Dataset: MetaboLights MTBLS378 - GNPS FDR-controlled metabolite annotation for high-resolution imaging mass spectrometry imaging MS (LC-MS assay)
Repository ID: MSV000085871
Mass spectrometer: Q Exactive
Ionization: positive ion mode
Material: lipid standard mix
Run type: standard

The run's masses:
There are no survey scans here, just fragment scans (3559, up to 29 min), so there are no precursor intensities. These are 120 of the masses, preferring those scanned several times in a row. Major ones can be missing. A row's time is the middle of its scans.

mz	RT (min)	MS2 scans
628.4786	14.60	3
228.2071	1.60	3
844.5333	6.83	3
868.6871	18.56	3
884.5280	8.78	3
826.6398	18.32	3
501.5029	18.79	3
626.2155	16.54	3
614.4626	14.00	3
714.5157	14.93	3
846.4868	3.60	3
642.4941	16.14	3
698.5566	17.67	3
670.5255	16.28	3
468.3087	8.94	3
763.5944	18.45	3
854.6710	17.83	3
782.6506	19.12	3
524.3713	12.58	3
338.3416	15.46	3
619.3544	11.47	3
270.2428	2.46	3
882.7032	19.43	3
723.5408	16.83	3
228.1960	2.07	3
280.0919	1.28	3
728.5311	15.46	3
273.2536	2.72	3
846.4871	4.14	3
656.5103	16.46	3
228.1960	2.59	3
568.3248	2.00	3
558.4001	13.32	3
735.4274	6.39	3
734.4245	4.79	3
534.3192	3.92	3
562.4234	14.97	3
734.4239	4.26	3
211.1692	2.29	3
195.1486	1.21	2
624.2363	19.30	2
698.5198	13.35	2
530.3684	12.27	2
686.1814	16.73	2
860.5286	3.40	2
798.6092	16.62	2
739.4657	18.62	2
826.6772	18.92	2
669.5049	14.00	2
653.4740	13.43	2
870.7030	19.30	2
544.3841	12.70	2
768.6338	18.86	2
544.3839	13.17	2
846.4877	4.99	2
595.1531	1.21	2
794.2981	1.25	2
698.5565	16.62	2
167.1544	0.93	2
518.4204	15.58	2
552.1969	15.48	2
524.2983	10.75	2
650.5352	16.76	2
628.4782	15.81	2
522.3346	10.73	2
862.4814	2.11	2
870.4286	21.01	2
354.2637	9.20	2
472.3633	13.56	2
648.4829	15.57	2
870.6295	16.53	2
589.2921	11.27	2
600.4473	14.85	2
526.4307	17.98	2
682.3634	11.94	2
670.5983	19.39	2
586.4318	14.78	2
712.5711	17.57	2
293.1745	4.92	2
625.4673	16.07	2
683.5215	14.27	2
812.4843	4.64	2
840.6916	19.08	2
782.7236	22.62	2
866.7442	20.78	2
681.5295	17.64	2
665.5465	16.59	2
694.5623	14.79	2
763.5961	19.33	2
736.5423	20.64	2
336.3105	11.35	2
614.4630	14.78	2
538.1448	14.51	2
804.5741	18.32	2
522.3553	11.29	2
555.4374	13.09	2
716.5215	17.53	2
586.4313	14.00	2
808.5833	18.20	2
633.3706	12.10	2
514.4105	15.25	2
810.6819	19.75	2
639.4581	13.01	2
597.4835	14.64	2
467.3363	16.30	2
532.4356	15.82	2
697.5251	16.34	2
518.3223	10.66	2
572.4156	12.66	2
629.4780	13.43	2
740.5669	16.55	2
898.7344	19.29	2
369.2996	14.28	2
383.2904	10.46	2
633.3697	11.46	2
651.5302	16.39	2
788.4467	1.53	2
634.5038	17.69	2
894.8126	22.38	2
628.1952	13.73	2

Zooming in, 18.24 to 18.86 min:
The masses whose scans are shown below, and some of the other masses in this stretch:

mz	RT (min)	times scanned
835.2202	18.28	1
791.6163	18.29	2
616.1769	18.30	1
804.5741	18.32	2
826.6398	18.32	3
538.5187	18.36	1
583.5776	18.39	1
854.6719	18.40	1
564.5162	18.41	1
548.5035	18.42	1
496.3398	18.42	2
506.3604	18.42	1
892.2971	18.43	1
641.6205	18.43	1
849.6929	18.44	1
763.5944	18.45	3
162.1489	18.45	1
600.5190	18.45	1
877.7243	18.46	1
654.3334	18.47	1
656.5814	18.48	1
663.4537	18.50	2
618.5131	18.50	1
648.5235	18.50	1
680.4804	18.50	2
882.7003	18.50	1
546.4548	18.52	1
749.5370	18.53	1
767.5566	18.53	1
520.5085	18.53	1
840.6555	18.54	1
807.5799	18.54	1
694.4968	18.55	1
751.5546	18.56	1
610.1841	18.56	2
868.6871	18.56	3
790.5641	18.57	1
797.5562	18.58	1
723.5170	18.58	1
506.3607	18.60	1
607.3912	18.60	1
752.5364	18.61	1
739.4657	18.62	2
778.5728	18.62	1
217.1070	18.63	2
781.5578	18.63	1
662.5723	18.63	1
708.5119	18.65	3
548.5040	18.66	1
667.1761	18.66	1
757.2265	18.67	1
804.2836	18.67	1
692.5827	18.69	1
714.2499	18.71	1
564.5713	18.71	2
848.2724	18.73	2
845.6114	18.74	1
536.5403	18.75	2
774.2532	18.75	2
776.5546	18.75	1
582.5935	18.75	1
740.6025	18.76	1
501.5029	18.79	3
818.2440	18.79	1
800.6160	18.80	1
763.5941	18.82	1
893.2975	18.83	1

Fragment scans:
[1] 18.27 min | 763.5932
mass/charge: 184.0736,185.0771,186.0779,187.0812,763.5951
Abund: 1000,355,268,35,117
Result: Ion formula probably C41H84N2O8P+.

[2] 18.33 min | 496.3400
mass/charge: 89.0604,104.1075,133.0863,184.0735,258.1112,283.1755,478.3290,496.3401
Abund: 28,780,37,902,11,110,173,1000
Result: Assigned product ions: 478.3290 C24H49NO6P+, 104.1075 C5H14NO+. Fragments are those of a lysophosphatidylcholine. Mass fits LPC 16:0, C24H50NO7P, as [M+H]+. The spectrum gives chain length, not branching or attachment site.

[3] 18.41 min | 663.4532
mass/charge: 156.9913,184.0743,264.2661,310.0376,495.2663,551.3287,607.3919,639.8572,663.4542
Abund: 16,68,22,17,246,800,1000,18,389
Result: Neutral losses: C4H8 to 607.3919. Fragment formulas: 607.3919 C38H56O4P+, 551.3287 C34H48O4P+, 495.2663 C30H40O4P+. Likely Tris(2,4-di-tert-butylphenyl)phosphate, CC(C)(C)c1ccc(OP(=O)(Oc2ccc(C(C)(C)C)cc2C(C)(C)C)Oc2ccc(C(C)(C)C)cc2C(C)(C)C)c(C(C)(C)C)c1 (C42H63O4P, [M+H]+).
Ranked candidates for C42H63O4P [M+H]+: Tris(2,4-di-tert-butylphenyl)phosphate, CC(C)(C)c1ccc(OP(=O)(Oc2ccc(C(C)(C)C)cc2C(C)(C)C)Oc2ccc(C(C)(C)C)cc2C(C)(C)C)c(C(C)(C)C)c1: 0.77; other: 0.23

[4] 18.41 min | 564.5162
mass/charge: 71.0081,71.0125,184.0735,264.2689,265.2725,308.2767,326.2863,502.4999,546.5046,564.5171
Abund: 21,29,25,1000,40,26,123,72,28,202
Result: Tentative formulas, best first: C39H66NO+ 0.43. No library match.

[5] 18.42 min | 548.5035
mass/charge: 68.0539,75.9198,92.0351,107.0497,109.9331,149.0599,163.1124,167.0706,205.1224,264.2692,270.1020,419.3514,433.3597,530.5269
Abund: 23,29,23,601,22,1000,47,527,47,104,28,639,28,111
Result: Fragment formulas: 419.3514 C27H47O3+, 167.0706 C9H11O3+, 149.0599 C9H9O2+, 107.0497 C7H7O+. Likely Irganox 1076, CCCCCCCCCCCCCCCCCCOC(=O)CCc1cc(C(C)(C)C)c(O)c(C(C)(C)C)c1 or a close isomer (C35H62O3, [M+NH4]+). Class: Fatty Acyls.

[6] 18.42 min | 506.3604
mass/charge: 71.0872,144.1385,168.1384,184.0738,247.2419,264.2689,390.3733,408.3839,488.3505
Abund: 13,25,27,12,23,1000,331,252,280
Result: Neutral losses: H2O to 488.3505, H3PO4 to 408.3839. Probably CerP 26:1;O2, C26H52NO6P, as [M+H]+.

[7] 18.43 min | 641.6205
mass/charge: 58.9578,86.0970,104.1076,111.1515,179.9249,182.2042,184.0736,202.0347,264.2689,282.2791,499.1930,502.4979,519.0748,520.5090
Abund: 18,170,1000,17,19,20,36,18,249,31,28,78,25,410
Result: Low-mass fragments fit 104.1076 C5H14NO+, 86.0970 C5H12N+. Tentative formulas, best first: C39H81N2O4+ 0.19. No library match.

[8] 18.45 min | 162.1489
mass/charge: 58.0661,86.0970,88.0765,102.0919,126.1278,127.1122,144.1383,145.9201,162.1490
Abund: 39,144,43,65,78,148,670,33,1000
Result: Peaks explained: 144.1383 C8H18NO+, 127.1122 C8H15O+, 126.1278 C8H16N+, 86.0970 C5H12N+. The ion is C8H20NO2+.

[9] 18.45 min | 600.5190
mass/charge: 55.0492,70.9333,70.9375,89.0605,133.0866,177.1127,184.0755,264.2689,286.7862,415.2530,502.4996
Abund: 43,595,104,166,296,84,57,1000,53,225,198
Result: Ion formula probably C35H70NO6+. This spectrum alone may not be enough to confirm it.

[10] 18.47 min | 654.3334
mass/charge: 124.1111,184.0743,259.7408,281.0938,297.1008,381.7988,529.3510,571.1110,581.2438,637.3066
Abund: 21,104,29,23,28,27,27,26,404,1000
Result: Neutral losses: NH3 to 637.3066. [M+NH4]+ of C33H50O8P2; best candidate, uncertain: CC(C)(C)c1ccc(OP2(=O)OCC3(CO2)COP(=O)(Oc2ccc(C(C)(C)C)cc2C(C)(C)C)OC3)c(C(C)(C)C)c1. A better scan would help confirm this.
Ranked candidates for C33H50O8P2 [M+NH4]+: CC(C)(C)c1ccc(OP2(=O)OCC3(CO2)COP(=O)(Oc2ccc(C(C)(C)C)cc2C(C)(C)C)OC3)c(C(C)(C)C)c1: 0.58; other: 0.42

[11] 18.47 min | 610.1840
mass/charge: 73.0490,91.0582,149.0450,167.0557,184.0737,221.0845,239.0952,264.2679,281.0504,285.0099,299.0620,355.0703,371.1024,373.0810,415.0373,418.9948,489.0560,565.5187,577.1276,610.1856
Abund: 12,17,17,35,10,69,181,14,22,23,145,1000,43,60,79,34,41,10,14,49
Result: Reads as siloxane background ion.

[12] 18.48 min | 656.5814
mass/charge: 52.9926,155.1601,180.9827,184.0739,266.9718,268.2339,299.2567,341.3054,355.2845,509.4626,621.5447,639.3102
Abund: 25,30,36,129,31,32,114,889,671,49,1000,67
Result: Assigned ions: 621.5447 C39H73O5+, 355.2845 C21H39O4+, 341.3054 C21H41O3+. Ion formula probably C39H78NO6+.

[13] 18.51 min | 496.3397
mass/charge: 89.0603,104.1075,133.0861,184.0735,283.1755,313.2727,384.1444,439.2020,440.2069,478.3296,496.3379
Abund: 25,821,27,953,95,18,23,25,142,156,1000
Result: Assigned product ions: 478.3296 C24H49NO6P+, 104.1075 C5H14NO+. LPC 16:0, C24H50NO7P, [M+H]+; lysophosphatidylcholine by its class-specific fragments.

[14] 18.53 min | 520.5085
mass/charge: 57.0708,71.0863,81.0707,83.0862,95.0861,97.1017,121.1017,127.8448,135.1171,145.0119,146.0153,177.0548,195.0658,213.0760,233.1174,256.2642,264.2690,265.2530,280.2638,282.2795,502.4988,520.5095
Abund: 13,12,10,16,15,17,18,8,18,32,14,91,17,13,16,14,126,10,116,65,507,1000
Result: Assigned ions: 502.4988 C34H64NO+, 264.2690 C18H34N+. The ion is C34H66NO2+.

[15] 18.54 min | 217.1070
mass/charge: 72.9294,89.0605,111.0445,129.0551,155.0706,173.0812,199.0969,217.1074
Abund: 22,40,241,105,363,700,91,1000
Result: Neutral losses: H2O to 199.0969. [M+H]+ of C10H16O5; best candidate, uncertain: Lactone G (AA-DEG), O=C1CCCCC(=O)OCCOCCO1. A better scan would help confirm this.
Ranked candidates for C10H16O5 [M+H]+: Lactone G (AA-DEG), O=C1CCCCC(=O)OCCOCCO1: 0.58; other: 0.42

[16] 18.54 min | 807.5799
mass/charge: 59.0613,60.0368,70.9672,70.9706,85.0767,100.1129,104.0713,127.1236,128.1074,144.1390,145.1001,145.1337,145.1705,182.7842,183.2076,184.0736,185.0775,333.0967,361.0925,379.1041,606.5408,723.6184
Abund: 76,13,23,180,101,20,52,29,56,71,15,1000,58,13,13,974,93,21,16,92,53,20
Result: Low-mass fragments fit 145.1705 C8H21N2+, 145.1337 C7H17N2O+, 144.1390 C8H18NO+, 128.1074 C7H14NO+, 85.0767 C4H9N2+. Formula: undetermined. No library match.

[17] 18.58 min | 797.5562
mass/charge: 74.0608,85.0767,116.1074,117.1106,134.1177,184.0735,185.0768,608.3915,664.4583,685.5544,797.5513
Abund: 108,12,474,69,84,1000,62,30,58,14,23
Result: Low-mass fragments fit 134.1177 C6H16NO2+, 116.1074 C6H14NO+, 74.0608 C3H8NO+. Formula: undetermined. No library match.

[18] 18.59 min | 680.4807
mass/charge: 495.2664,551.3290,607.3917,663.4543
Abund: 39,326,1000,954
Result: Neutral losses: NH3 to 663.4543. Fragments: 663.4543 C42H64O4P+, 607.3917 C38H56O4P+, 551.3290 C34H48O4P+. Likely Tris(2,4-di-tert-butylphenyl)phosphate, CC(C)(C)c1ccc(OP(=O)(Oc2ccc(C(C)(C)C)cc2C(C)(C)C)Oc2ccc(C(C)(C)C)cc2C(C)(C)C)c(C(C)(C)C)c1 or a close isomer (C42H63O4P, [M+NH4]+). Class: Organic phosphoric acids and derivatives.
Ranked candidates for C42H63O4P [M+NH4]+: Tris(2,4-di-tert-butylphenyl)phosphate, CC(C)(C)c1ccc(OP(=O)(Oc2ccc(C(C)(C)C)cc2C(C)(C)C)Oc2ccc(C(C)(C)C)cc2C(C)(C)C)c(C(C)(C)C)c1: 0.40; tris(3,5-ditert-butylphenyl) phosphate, CC(C)(C)c1cc(OP(=O)(Oc2cc(C(C)(C)C)cc(C(C)(C)C)c2)Oc2cc(C(C)(C)C)cc(C(C)(C)C)c2)cc(C(C)(C)C)c1: 0.04; other: 0.56

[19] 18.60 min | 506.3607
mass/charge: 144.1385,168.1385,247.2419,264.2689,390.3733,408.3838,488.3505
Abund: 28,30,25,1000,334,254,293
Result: Neutral losses: H2O to 488.3505, H3PO4 to 408.3838. Assigned ions: 488.3505 C26H51NO5P+, 264.2689 C18H34N+. Probably CerP 26:1;O2, C26H52NO6P, as [M+H]+.

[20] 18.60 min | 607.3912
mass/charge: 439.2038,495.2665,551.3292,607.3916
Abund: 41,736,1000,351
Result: Neutral losses: C4H8 to 551.3292. Likely formula C38H55O4P ([M+H]+, ion C38H56O4P+). Class: Organic phosphoric acids and derivatives. A better scan would help confirm this.
Ranked candidates for C38H55O4P [M+H]+: CC(C)(C)c1ccc(OP(=O)(Oc2ccc(C(C)(C)C)cc2C(C)(C)C)Oc2ccc(C(C)(C)C)cc2C(C)(C)C)cc1 (in silico): 0.13; (2-tert-butylphenyl) bis(2,4-ditert-butylphenyl) phosphate, CC(C)(C)c1ccc(OP(=O)(Oc2ccccc2C(C)(C)C)Oc2ccc(C(C)(C)C)cc2C(C)(C)C)c(C(C)(C)C)c1: 0.13; other: 0.74

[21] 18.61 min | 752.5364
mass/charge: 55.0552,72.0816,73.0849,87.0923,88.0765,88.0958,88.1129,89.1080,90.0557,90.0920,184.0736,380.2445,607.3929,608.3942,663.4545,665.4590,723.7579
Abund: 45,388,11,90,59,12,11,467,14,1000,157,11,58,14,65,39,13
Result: Low-mass fragments fit 90.0920 C4H12NO+, 89.1080 C4H13N2+, 88.0765 C4H10NO+, 87.0923 C4H11N2+. Formula: undetermined. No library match.

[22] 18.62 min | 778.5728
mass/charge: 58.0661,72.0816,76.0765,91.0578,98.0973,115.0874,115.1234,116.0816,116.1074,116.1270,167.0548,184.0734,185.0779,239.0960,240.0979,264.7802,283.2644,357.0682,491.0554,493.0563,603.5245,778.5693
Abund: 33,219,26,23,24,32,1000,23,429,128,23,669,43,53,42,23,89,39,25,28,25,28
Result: Ion formula probably C45H81NO7P+. A better scan would help confirm this.

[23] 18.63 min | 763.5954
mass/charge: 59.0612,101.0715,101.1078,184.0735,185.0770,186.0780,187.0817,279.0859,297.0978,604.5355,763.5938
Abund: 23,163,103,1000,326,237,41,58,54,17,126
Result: Peaks explained: 101.1078 C5H13N2+, 101.0715 C4H9N2O+. Ion formula probably C41H84N2O8P+.

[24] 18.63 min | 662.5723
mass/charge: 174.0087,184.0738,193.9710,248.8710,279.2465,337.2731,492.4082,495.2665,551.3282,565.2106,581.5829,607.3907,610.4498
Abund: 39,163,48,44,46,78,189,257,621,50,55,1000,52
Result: The ion is C41H76NO5+. Some main peaks are unassigned, so the spectrum may be mixed.

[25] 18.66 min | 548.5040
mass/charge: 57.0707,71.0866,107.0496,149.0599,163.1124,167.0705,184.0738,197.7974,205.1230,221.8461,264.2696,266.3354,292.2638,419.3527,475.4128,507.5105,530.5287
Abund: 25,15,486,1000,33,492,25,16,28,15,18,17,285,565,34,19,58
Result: Peaks explained: 419.3527 C27H47O3+, 292.2638 C19H34NO+, 167.0705 C9H11O3+, 149.0599 C9H9O2+, 107.0496 C7H7O+. The ion is C35H66NO3+. Class: Fatty Acyls.

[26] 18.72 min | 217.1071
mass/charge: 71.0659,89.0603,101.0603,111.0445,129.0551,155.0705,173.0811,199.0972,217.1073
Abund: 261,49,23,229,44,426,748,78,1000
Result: Neutral losses: H2O to 199.0972. [M+H]+ of C10H16O5; best candidate, uncertain: Lactone G (AA-DEG), O=C1CCCCC(=O)OCCOCCO1. A better scan would help confirm this.
Ranked candidates for C10H16O5 [M+H]+: Lactone G (AA-DEG), O=C1CCCCC(=O)OCCOCCO1: 0.58; other: 0.42

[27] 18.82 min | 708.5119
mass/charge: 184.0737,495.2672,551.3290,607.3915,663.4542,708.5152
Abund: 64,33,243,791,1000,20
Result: Neutral losses: C2H7N to 663.4542. Tentative formulas, best first: C44H71NO4P+ 0.17. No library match.

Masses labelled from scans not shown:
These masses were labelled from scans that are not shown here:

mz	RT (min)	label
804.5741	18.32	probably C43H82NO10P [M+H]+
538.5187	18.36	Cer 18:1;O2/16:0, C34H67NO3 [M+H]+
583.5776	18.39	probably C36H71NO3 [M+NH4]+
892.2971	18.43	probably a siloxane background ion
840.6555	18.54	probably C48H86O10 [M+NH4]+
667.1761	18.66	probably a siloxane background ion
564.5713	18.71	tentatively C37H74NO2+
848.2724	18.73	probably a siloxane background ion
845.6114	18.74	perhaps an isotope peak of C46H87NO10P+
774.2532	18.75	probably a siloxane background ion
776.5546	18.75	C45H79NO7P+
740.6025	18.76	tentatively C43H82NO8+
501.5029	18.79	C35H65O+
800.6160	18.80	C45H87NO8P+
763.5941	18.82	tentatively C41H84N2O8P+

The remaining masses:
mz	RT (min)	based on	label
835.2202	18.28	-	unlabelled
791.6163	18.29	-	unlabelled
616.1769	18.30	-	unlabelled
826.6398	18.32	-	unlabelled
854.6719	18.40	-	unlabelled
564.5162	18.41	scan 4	unlabelled
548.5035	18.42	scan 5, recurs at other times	likely Irganox 1076 or an isomer, C35H62O3 [M+NH4]+, usually a lab contaminant (perhaps background, or a peak's tail)
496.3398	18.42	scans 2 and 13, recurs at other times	LPC 16:0, C24H50NO7P [M+H]+ (perhaps background, or a peak's tail)
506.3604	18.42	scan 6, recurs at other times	likely CerP 26:1;O2, C26H52NO6P [M+H]+, often an added standard (perhaps background, or a peak's tail)
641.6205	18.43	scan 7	unlabelled
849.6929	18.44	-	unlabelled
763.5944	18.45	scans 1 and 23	tentatively C41H84N2O8P+
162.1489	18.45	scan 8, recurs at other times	C8H20NO2+ (perhaps background, or a peak's tail)
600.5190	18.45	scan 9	tentatively C35H70NO6+
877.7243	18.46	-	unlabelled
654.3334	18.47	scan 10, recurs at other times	tentatively CC(C)(C)c1ccc(OP2(=O)OCC3(CO2)COP(=O)(Oc2ccc(C(C)(C)C)cc2C(C)(C)C)OC3)c(C(C)(C)C)c1, C33H50O8P2 [M+NH4]+, usually a lab contaminant (perhaps background, or a peak's tail)
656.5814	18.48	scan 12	tentatively C39H78NO6+
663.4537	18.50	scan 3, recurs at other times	likely Tris(2,4-di-tert-butylphenyl)phosphate, C42H63O4P [M+H]+, usually a lab contaminant (perhaps background, or a peak's tail)
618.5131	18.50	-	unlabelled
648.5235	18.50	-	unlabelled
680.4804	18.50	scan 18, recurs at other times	likely Tris(2,4-di-tert-butylphenyl)phosphate or an isomer, C42H63O4P [M+NH4]+, usually a lab contaminant (perhaps background, or a peak's tail)
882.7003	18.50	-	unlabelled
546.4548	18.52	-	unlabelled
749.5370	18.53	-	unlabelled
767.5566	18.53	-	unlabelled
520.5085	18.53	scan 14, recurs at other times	C34H66NO2+ (perhaps background, or a peak's tail)
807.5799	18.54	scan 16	unlabelled
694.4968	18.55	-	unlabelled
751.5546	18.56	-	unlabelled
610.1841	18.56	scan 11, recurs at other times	probably a siloxane background ion (perhaps background, or a peak's tail)
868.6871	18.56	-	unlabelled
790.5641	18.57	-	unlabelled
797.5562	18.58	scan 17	unlabelled
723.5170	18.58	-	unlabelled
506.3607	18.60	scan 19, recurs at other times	likely CerP 26:1;O2, C26H52NO6P [M+H]+, often an added standard (perhaps background, or a peak's tail)
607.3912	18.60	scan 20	probably C38H55O4P [M+H]+
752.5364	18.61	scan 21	unlabelled
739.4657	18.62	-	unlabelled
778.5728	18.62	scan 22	tentatively C45H81NO7P+
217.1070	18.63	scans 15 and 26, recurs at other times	tentatively Lactone G (AA-DEG), C10H16O5 [M+H]+, usually a lab contaminant (perhaps background, or a peak's tail)
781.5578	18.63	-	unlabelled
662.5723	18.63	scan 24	probably C41H76NO5+ (the spectrum may be mixed)
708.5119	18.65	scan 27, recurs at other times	unlabelled (perhaps background, or a peak's tail)
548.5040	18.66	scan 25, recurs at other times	C35H66NO3+ (perhaps background, or a peak's tail)
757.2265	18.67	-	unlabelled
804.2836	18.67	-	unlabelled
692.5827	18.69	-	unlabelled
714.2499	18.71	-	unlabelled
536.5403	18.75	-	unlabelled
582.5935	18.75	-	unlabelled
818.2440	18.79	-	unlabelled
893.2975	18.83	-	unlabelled